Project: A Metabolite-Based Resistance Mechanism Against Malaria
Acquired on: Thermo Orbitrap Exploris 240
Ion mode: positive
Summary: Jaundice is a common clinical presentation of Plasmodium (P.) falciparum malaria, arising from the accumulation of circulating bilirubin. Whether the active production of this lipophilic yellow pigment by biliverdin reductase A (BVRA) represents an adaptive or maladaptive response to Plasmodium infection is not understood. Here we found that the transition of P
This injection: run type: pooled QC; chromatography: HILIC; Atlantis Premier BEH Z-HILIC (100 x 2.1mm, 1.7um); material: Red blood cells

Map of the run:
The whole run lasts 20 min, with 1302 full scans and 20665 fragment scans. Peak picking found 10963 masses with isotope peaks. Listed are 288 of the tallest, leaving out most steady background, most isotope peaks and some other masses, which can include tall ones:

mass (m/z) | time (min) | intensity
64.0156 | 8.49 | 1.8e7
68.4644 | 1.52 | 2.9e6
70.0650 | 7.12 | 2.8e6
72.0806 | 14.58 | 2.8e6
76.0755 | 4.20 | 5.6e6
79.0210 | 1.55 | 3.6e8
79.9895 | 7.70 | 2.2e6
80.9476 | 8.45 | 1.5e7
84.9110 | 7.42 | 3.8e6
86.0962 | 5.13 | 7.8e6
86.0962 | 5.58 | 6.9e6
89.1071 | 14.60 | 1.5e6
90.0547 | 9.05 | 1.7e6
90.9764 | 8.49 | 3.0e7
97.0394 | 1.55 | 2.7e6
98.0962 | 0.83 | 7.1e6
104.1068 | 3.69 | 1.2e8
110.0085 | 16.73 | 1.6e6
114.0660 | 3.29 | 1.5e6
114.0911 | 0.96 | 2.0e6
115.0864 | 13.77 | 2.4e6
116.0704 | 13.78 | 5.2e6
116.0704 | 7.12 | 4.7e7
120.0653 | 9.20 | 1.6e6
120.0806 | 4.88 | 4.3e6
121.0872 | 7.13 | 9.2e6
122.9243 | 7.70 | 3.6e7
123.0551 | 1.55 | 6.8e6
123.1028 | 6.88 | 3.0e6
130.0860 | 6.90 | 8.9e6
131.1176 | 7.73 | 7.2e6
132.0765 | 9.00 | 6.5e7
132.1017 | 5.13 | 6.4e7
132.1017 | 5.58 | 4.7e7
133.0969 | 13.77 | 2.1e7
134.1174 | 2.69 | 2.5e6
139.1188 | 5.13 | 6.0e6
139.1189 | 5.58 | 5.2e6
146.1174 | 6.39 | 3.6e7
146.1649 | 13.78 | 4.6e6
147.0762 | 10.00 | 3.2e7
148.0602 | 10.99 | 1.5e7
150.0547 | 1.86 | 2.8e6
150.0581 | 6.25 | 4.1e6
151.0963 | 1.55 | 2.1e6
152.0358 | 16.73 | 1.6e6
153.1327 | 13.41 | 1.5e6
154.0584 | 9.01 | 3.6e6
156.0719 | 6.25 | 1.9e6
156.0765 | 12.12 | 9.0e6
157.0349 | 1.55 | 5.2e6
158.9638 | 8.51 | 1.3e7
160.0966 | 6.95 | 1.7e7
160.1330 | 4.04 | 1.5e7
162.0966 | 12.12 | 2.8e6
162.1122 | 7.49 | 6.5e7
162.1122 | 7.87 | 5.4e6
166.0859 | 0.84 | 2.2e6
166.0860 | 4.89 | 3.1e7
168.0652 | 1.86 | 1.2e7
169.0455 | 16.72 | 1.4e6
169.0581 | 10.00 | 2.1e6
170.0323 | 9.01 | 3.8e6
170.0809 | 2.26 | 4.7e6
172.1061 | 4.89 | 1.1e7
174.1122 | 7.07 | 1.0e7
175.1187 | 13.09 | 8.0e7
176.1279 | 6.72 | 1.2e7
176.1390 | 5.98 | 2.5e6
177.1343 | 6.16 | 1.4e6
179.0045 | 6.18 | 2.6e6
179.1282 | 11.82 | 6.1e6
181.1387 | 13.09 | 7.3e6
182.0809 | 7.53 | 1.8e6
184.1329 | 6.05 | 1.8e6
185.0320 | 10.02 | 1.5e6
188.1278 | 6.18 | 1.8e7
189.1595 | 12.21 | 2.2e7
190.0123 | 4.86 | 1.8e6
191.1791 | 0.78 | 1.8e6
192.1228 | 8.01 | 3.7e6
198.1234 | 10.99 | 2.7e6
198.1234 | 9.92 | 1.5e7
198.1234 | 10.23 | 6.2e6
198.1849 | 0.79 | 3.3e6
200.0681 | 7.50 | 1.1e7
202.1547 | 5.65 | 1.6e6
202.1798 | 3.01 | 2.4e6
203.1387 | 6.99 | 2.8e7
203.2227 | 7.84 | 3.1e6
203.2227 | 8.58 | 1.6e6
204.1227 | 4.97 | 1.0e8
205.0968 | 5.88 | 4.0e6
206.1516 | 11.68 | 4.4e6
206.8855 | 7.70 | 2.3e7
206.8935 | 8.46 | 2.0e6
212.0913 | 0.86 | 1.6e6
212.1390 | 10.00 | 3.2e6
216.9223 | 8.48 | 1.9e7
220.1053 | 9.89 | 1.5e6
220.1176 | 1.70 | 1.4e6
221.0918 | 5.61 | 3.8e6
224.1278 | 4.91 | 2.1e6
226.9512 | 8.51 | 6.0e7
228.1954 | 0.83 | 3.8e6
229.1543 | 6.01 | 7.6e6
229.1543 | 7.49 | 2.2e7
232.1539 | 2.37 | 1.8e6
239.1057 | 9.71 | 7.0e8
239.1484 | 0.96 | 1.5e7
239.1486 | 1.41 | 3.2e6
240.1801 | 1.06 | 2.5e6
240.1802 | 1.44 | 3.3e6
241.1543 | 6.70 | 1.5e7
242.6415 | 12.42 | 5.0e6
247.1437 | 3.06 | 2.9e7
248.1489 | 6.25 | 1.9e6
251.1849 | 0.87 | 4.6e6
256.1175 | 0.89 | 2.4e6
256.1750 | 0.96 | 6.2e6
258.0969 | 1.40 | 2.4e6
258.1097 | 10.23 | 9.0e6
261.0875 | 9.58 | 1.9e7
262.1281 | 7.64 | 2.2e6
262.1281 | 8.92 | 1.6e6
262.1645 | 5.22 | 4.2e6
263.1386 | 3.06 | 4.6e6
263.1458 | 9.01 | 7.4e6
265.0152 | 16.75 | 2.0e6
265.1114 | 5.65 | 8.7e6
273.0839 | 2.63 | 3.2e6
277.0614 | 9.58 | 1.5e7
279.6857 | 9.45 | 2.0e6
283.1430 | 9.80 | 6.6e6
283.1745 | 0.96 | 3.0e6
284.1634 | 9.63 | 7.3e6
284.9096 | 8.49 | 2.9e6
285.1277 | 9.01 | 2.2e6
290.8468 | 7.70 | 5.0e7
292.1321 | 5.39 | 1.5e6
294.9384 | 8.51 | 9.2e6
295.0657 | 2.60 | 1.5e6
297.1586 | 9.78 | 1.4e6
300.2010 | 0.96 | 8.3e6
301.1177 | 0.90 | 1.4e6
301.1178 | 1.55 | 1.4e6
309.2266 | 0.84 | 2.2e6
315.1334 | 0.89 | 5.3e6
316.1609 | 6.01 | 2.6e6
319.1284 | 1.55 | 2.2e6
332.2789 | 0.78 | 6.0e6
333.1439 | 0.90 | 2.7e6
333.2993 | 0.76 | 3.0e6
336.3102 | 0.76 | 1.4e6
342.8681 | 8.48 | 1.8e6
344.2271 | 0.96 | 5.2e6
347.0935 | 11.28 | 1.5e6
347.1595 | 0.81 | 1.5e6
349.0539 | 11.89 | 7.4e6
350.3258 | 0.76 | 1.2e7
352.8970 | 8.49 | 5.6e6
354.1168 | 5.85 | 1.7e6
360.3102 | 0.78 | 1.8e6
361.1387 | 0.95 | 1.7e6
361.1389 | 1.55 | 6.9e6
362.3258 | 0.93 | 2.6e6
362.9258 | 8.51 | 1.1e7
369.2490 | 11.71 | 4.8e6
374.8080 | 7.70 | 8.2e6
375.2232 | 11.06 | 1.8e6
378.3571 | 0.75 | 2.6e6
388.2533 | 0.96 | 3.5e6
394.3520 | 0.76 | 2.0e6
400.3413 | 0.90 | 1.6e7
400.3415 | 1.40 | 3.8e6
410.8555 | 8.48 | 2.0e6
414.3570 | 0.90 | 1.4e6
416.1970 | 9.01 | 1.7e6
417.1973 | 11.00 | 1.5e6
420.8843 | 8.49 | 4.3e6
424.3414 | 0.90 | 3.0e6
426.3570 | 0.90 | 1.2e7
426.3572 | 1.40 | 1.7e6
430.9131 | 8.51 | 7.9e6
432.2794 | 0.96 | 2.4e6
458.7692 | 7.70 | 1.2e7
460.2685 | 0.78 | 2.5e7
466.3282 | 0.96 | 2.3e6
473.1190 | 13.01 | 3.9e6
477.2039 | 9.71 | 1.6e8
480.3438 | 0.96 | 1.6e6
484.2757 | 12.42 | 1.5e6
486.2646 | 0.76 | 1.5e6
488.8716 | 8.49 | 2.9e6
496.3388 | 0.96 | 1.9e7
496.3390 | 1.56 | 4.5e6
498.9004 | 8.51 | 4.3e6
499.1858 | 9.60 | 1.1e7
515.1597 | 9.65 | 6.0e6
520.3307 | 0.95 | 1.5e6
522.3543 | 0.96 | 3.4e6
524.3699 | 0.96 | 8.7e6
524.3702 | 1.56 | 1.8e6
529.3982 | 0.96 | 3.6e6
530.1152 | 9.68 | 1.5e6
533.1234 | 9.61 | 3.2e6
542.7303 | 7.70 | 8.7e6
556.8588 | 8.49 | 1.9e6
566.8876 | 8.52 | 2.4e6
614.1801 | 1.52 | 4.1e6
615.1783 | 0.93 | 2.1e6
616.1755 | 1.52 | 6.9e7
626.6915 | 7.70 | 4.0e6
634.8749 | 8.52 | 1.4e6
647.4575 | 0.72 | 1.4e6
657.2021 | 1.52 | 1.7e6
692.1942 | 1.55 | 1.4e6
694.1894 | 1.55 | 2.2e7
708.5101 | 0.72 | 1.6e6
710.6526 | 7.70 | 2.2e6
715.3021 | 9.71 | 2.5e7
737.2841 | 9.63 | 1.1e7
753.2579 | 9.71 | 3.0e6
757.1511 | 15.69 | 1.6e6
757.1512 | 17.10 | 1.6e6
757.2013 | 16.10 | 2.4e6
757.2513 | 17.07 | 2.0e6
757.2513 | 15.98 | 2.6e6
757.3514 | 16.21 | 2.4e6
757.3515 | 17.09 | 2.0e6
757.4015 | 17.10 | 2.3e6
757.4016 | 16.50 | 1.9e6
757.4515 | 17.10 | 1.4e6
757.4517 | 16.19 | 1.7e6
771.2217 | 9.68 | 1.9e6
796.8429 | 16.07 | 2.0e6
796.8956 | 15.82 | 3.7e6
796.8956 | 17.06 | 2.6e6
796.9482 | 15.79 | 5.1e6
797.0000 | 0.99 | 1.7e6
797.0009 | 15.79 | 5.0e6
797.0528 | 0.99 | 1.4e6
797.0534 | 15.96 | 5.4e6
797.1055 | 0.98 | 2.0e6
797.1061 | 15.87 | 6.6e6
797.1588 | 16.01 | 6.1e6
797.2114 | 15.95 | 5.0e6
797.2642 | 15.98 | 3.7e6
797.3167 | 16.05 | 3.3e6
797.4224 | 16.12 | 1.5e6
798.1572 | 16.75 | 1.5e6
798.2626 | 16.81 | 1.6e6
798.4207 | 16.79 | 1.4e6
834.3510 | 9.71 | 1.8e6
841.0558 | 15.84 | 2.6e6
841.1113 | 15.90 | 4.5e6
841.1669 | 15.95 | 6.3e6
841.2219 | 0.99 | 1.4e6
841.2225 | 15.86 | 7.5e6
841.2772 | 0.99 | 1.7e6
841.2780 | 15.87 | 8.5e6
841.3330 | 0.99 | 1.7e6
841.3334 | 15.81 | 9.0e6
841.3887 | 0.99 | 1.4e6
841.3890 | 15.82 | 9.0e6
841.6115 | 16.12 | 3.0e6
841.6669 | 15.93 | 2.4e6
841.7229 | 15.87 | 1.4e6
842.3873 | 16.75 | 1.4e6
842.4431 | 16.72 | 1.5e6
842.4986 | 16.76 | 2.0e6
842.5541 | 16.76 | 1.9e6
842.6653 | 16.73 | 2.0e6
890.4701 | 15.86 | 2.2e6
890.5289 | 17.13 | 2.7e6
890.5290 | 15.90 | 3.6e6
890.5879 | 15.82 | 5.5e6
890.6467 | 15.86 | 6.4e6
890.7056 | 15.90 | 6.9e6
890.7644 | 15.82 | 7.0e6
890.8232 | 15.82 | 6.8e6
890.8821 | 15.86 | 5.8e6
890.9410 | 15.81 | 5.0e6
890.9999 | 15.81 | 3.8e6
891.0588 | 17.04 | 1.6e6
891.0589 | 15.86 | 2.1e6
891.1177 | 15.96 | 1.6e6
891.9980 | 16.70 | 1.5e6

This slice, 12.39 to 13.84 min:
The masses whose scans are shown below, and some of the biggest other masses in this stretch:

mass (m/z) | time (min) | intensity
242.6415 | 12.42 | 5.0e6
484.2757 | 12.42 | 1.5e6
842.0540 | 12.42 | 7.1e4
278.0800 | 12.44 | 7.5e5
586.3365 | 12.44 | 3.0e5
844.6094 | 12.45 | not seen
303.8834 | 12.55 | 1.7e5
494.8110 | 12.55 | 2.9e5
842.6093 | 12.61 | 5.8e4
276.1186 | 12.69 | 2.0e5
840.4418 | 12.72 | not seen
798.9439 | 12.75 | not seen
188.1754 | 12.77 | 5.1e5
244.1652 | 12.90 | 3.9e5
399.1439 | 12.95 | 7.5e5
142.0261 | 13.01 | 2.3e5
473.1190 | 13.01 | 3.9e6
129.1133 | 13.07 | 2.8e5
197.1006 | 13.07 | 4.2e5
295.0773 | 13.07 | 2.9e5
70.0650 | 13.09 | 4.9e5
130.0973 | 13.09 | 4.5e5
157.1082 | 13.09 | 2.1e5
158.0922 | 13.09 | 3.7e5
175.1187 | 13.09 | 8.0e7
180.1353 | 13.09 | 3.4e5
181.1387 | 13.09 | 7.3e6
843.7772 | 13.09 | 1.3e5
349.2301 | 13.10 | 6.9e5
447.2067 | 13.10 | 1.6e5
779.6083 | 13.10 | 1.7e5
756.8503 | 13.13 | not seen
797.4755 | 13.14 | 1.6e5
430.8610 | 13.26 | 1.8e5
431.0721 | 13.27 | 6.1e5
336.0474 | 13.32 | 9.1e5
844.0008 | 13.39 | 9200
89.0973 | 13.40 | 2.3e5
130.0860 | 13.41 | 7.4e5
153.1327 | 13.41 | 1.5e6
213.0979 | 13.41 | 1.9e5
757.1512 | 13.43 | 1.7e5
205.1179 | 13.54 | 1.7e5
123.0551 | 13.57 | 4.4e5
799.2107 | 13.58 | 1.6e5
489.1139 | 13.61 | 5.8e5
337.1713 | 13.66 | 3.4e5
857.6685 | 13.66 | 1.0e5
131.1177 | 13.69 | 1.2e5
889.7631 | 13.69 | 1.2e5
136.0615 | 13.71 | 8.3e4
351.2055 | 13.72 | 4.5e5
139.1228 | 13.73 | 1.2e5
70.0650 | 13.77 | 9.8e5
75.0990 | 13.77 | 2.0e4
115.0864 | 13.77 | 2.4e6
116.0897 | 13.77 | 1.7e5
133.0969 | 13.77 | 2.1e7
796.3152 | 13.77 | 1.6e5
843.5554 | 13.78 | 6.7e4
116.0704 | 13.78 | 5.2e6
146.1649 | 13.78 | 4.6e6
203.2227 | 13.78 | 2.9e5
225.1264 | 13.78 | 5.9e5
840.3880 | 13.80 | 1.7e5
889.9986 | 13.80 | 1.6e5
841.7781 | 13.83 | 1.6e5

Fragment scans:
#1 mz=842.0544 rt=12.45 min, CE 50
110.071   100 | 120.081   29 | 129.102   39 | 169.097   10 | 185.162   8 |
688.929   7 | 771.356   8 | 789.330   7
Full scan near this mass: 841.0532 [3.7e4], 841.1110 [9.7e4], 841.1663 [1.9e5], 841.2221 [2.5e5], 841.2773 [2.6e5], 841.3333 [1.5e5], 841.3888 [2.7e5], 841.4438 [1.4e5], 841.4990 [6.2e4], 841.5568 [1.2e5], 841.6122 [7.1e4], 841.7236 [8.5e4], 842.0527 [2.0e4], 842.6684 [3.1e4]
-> Fragments with one fitting formula: 169.097 C8H13N2O2+, 129.102 C6H13N2O+, 110.071 C5H8N3+. Commonly read as 110.071 (histidine immonium), though other structures fit. No formula scored well. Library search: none. The spectrum may be mixed.

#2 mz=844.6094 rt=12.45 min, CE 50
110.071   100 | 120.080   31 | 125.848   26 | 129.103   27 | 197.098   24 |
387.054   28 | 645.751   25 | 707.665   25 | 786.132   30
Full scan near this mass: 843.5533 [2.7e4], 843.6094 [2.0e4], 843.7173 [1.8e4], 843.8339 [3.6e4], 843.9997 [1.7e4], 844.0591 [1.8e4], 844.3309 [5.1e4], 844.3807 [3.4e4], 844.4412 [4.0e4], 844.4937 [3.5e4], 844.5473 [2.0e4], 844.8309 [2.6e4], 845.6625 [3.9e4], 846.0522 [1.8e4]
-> Fragments with one fitting formula: 120.080 C8H10N+, 110.071 C5H8N3+. Commonly read as 120.080 (phenylalanine immonium), 110.071 (histidine immonium), though other structures fit. No formula scored well. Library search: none.

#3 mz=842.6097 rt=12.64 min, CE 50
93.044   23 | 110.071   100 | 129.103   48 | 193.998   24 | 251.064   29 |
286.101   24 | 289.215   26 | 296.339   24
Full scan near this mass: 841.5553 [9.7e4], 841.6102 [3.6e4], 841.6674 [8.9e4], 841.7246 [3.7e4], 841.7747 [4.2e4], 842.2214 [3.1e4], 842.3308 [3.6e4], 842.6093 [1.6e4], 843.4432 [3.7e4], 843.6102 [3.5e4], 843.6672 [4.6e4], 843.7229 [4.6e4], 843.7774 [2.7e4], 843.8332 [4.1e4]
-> Fragments with one fitting formula: 110.071 C5H8N3+, 93.044 C5H5N2+. Commonly read as 110.071 (histidine immonium), though other structures fit. No formula scored well. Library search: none. The spectrum may be mixed.

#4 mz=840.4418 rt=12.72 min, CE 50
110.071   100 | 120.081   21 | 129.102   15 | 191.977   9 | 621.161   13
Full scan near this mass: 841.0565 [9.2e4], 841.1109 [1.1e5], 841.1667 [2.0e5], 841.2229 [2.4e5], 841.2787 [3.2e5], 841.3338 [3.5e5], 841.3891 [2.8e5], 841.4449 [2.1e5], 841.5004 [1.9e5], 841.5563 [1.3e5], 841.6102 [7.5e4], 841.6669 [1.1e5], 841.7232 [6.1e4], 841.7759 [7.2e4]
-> Fragments with one fitting formula: 129.102 C6H13N2O+, 120.081 C8H10N+, 110.071 C5H8N3+. Commonly read as 120.081 (phenylalanine immonium), 110.071 (histidine immonium), though other structures fit. No formula scored well. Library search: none.

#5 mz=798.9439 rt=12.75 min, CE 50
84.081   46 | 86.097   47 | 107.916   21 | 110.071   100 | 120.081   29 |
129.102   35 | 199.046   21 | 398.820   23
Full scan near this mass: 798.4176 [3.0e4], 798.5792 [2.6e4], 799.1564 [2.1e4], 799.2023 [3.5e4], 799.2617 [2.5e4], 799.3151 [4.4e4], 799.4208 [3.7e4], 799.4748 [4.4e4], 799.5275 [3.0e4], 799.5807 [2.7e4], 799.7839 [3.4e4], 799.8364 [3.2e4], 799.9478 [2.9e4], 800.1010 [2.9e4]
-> Fragments with one fitting formula: 129.102 C6H13N2O+, 110.071 C5H8N3+, 86.097 C5H12N+, 84.081 C5H10N+. Commonly read as 110.071 (histidine immonium), 86.097 (leucine or isoleucine immonium), 84.081 (lysine or pipecolate immonium), though other structures fit. No formula scored well. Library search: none.

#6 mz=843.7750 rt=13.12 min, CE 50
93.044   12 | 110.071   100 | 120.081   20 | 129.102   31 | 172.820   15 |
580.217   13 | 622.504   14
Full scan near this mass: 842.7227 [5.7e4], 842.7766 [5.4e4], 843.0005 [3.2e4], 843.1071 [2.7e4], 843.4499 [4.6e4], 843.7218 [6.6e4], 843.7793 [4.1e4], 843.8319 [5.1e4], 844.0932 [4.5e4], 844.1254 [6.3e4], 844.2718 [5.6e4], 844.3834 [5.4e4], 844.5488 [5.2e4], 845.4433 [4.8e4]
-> Fragments with one fitting formula: 129.102 C6H13N2O+, 110.071 C5H8N3+, 93.044 C5H5N2+. Commonly read as 110.071 (histidine immonium), though other structures fit. No formula scored well. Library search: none. The spectrum may be mixed.

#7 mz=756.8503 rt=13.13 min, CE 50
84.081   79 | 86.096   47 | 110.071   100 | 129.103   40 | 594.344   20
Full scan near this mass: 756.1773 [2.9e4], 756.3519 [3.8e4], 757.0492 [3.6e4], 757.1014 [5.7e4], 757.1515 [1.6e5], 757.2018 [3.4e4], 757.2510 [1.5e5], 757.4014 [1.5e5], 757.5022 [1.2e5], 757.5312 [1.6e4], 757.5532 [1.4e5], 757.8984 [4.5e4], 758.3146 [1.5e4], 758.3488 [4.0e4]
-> Fragments with one fitting formula: 110.071 C5H8N3+, 86.096 C5H12N+, 84.081 C5H10N+. Commonly read as 110.071 (histidine immonium), 86.096 (leucine or isoleucine immonium), 84.081 (lysine or pipecolate immonium), though other structures fit. No formula scored well. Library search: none.

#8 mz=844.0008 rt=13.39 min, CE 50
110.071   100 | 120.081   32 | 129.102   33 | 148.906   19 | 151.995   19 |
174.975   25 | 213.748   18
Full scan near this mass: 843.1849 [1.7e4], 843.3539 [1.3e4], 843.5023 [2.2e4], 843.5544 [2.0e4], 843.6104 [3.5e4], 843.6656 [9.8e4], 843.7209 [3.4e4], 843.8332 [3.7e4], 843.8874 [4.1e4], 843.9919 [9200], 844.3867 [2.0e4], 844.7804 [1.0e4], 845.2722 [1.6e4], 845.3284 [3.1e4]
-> Fragments with one fitting formula: 129.102 C6H13N2O+, 110.071 C5H8N3+. Commonly read as 110.071 (histidine immonium), though other structures fit. No formula scored well. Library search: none.

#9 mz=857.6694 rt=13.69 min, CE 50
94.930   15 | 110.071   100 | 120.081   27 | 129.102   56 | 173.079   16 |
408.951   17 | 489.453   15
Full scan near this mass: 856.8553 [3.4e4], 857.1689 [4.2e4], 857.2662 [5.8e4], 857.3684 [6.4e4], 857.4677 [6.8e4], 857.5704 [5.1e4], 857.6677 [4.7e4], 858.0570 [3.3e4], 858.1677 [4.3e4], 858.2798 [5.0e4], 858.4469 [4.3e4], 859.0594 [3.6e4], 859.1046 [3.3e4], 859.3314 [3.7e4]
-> Fragments with one fitting formula: 129.102 C6H13N2O+, 120.081 C8H10N+, 110.071 C5H8N3+. Commonly read as 120.081 (phenylalanine immonium), 110.071 (histidine immonium), though other structures fit. No formula scored well. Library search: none. The spectrum may be mixed.

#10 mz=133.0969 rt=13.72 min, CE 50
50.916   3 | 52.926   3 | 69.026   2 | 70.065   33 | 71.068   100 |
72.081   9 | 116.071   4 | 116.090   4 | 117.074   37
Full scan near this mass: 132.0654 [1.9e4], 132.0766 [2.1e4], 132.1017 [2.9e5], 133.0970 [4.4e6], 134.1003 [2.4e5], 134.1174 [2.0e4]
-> Ion C5H13N2O2+, likely [M+H]+ of C5H12N2O2; structure open. Much of the strong signal is not assigned to this ion.

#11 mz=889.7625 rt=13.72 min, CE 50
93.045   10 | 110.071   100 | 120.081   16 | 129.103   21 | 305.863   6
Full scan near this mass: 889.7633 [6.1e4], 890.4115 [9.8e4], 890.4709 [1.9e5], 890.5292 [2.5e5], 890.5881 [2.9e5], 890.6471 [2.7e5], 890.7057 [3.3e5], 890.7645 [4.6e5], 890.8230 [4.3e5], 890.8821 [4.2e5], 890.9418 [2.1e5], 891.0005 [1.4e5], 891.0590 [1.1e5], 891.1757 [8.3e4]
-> Fragments with one fitting formula: 110.071 C5H8N3+, 93.045 C5H5N2+. Commonly read as 110.071 (histidine immonium), though other structures fit. No formula scored well. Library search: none. The spectrum may be mixed.

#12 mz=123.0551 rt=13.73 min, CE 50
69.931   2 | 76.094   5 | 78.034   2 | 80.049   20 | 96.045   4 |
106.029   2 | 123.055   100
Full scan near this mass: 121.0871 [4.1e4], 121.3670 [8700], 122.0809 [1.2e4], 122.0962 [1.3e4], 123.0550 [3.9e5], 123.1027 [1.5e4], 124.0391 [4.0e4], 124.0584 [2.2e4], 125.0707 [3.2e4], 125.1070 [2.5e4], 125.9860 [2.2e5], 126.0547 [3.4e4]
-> Neutral losses: HCN to 96.045, HNCO to 80.049, CH3NO to 78.034. Peaks explained: 106.029 C6H4NO+, 96.045 C5H6NO+, 80.049 C5H6N+, 78.034 C5H4N+. [M+H]+ of C6H6N2O; best candidate, uncertain: Nicotinamide, NC(=O)c1cccnc1. Estimated probability 0.70.
Chance of each structure for C6H6N2O [M+H]+: 0.70 Nicotinamide, NC(=O)c1cccnc1; 0.30 not listed

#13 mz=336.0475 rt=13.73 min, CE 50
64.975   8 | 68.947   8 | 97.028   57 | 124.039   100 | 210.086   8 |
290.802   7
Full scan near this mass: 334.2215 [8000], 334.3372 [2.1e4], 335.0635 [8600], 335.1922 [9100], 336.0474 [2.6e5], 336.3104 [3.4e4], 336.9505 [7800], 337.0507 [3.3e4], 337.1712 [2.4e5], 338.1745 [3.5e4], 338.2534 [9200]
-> Assigned ions: 124.039 C6H6NO2+, 97.028 C5H5O2+. [M+H]+ of C11H14NO9P, probably nicotinate mononucleotide, O=C([O-])c1ccc[n+](C2OC(COP(=O)(O)O)C(O)C2O)c1. Estimated probability 0.83.
Chance of each structure for C11H14NO9P [M+H]+: 0.83 nicotinate mononucleotide, O=C([O-])c1ccc[n+](C2OC(COP(=O)(O)O)C(O)C2O)c1; 0.17 not listed

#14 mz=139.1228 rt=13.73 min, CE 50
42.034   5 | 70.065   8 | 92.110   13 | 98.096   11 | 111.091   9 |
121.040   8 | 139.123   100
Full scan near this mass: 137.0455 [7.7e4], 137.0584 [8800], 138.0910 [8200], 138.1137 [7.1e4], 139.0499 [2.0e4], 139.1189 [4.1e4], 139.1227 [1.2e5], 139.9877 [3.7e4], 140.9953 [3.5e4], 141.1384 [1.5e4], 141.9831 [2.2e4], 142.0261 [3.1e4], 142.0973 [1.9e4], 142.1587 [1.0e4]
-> Neutral losses: C2H4 to 111.091. Fragment formulas: 111.091 C6H11N2+, 98.096 C6H12N+, 70.065 C4H8N+, 42.034 C2H4N+. The ion is C8H15N2+. Estimated probability 0.99.

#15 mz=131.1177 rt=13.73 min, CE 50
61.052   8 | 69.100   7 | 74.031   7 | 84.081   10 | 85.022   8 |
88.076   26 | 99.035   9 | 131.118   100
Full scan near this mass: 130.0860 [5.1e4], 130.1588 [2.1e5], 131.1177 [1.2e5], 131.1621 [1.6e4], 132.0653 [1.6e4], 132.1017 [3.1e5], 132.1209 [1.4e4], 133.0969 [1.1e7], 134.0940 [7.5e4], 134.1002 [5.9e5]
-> Tentative composition C6H15N2O+. Estimated probability 0.84.
Chance of each structure for C6H14N2O [M+H]+: 0.11 1-Piperazineethanol, OCCN1CCNCC1; 0.89 not listed

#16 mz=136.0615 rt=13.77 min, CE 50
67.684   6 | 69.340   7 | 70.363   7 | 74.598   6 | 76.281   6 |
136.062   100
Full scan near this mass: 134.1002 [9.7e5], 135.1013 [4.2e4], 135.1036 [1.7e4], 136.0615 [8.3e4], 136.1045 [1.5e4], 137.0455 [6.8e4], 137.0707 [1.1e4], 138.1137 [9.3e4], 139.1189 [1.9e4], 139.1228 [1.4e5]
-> The ion is C5H6N5+. This scan alone may not settle the call.

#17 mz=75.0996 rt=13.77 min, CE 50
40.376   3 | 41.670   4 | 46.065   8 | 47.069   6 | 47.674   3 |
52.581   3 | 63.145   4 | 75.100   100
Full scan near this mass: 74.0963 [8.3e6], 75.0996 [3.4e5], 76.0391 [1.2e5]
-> Neutral losses: C2H4 to 47.069. The ion is C4H12N+. The selected precursor is its M+1 isotope peak.

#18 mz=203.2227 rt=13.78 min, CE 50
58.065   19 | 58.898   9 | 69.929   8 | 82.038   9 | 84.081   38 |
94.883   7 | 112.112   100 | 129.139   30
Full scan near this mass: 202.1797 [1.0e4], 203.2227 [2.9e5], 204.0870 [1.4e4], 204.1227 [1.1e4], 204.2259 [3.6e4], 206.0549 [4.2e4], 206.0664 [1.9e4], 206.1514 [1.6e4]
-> The ion is C10H27N4+. This scan alone may not settle the call. Much of the strong signal is not assigned to this ion.

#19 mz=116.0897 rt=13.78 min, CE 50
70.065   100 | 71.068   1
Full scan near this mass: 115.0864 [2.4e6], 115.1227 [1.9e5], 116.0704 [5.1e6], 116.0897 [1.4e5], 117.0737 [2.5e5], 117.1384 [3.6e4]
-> The ion is C5H11N2O+. The selected precursor is its M+1 isotope peak. Estimated probability 0.98. The spectrum may be mixed.

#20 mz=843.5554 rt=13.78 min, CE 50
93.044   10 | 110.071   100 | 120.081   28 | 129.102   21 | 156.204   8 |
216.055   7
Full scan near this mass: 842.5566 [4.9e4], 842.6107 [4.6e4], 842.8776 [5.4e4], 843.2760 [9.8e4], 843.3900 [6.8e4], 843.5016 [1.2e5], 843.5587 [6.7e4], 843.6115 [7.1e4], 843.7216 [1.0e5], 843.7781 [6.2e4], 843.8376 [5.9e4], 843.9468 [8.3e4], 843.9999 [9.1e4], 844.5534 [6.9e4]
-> Fragments with one fitting formula: 129.102 C6H13N2O+, 110.071 C5H8N3+, 93.044 C5H5N2+. Commonly read as 110.071 (histidine immonium), though other structures fit. No formula scored well. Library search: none. The spectrum may be mixed.

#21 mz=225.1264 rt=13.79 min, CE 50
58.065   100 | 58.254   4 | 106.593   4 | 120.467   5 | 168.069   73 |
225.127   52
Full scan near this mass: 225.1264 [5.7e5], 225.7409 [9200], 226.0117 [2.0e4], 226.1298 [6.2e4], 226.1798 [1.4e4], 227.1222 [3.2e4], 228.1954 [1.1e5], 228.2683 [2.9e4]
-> Fragments: 168.069 C5H14NO3S+, 58.065 C3H8N+. The ion is C8H21N2O3S+. Estimated probability 0.99.

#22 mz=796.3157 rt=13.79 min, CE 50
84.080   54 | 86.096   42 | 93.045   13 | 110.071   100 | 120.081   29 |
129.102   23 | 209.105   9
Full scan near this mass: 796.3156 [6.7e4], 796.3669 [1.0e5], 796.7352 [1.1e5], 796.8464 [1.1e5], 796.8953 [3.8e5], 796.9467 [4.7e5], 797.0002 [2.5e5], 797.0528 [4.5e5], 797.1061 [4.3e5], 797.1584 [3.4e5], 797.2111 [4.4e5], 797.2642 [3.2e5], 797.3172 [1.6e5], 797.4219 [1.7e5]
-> Fragments with one fitting formula: 129.102 C6H13N2O+, 110.071 C5H8N3+, 93.045 C5H5N2+, 86.096 C5H12N+, 84.080 C5H10N+. Commonly read as 110.071 (histidine immonium), 86.096 (leucine or isoleucine immonium), 84.080 (lysine or pipecolate immonium), though other structures fit. No formula scored well. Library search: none. The spectrum may be mixed.

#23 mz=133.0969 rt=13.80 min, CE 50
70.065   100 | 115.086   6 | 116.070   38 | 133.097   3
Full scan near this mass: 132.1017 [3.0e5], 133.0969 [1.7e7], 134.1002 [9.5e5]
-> Neutral losses: NH3 to 116.070. Assigned ions: 116.070 C5H10NO2+, 115.086 C5H11N2O+, 70.065 C4H8N+. [M+H]+ of C5H12N2O2, probably Ornithine, NCCCC(N)C(=O)O. Estimated probability 0.83.
Chance of each structure for C5H12N2O2 [M+H]+: 0.83 Ornithine, NCCCC(N)C(=O)O; 0.17 not listed

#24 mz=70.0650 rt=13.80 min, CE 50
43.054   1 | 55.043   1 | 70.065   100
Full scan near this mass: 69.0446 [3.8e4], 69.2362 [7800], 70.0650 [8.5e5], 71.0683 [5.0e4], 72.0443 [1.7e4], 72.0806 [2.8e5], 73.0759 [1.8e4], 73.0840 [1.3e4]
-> Elutes with scan 23, whose fragments include this mass, so it may be a piece broken off in the ion source. Going by this scan only: Neutral losses: HCN to 43.054. The ion is C4H8N+. This scan alone may not settle the call. Estimated probability 0.97.

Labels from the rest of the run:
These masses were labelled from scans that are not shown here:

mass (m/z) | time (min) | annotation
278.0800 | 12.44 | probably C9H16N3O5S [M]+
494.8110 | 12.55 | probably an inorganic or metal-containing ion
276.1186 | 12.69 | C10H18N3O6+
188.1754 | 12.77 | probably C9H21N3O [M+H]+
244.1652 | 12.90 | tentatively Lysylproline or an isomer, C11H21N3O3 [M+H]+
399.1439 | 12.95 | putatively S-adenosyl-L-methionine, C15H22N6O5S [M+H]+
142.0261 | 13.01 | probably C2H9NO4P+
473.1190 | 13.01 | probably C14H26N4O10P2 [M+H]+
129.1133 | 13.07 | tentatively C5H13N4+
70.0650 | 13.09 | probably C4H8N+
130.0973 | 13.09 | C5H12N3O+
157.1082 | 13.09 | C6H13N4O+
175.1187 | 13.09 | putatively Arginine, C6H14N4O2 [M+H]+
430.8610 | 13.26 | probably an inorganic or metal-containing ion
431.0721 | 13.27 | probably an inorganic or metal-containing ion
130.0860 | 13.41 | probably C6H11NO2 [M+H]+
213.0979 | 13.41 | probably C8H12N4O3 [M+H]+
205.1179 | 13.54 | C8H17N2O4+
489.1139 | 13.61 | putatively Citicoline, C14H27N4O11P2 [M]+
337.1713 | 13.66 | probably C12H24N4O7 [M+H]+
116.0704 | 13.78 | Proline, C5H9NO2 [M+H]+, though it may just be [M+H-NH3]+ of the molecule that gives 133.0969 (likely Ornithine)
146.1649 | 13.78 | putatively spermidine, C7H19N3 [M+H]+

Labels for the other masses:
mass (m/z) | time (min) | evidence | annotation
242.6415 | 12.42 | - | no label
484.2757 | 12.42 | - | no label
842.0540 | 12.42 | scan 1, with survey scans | probably an isotope peak of 841.7232
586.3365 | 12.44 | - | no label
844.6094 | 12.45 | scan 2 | no label
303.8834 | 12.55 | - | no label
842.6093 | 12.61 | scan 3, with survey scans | probably an isotope peak of 842.2769
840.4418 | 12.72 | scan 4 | no label
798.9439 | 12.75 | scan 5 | no label
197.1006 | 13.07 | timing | probably [M+Na]+ of the molecule that gives 175.1187 (putatively Arginine)
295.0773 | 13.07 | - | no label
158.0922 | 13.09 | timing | probably [M+H-NH3]+ of the molecule that gives 175.1187 (putatively Arginine)
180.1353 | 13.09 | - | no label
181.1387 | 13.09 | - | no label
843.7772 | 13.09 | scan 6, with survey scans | probably an isotope peak of 843.4432
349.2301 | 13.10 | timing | probably [2M+H]+ of the molecule that gives 175.1187 (putatively Arginine)
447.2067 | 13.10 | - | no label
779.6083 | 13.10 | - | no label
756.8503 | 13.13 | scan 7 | no label
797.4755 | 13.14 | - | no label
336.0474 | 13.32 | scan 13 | likely nicotinate mononucleotide, C11H14NO9P [M+H]+
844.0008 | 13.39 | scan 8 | no label
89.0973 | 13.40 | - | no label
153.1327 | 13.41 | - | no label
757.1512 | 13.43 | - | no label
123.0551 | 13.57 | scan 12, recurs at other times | tentatively Nicotinamide, C6H6N2O [M+H]+ (perhaps background, or a peak's tail)
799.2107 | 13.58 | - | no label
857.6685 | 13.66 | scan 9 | no label
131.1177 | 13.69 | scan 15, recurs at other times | tentatively C6H15N2O+ (perhaps background, or a peak's tail)
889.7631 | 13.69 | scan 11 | no label
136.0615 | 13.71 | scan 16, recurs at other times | probably C5H6N5+ (perhaps background, or a peak's tail)
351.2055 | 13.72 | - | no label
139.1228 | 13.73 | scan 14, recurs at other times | C8H15N2+ (perhaps background, or a peak's tail)
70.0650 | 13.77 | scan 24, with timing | C4H8N+, probably an in-source fragment of the molecule that gives 133.0969 (likely Ornithine)
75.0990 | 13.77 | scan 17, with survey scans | probably an isotope peak of 74.0954
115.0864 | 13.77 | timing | probably [M+H-H2O]+ of the molecule that gives 133.0969 (likely Ornithine)
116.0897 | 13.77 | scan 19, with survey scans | probably an isotope peak of 115.0864
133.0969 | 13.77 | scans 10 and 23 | likely Ornithine, C5H12N2O2 [M+H]+
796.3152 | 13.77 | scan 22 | no label
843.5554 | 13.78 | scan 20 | no label
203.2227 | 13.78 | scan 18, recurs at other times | probably C10H27N4+ (the spectrum may be mixed) (perhaps background, or a peak's tail)
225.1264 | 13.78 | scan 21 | C8H21N2O3S+
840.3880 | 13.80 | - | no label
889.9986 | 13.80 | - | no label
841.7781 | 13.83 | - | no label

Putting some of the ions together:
- At 13.09 min, 4 masses probably come from one molecule, putatively Arginine (C6H14N4O2): 175.1187 [M+H]+, 197.1006 [M+Na]+, 349.2301 [2M+H]+ and 158.0922 [M+H-NH3]+.
- At 13.77 min, 3 masses probably come from one molecule, likely Ornithine (C5H12N2O2): 133.0969 [M+H]+, 115.0864 [M+H-H2O]+ and 70.0650 fragment.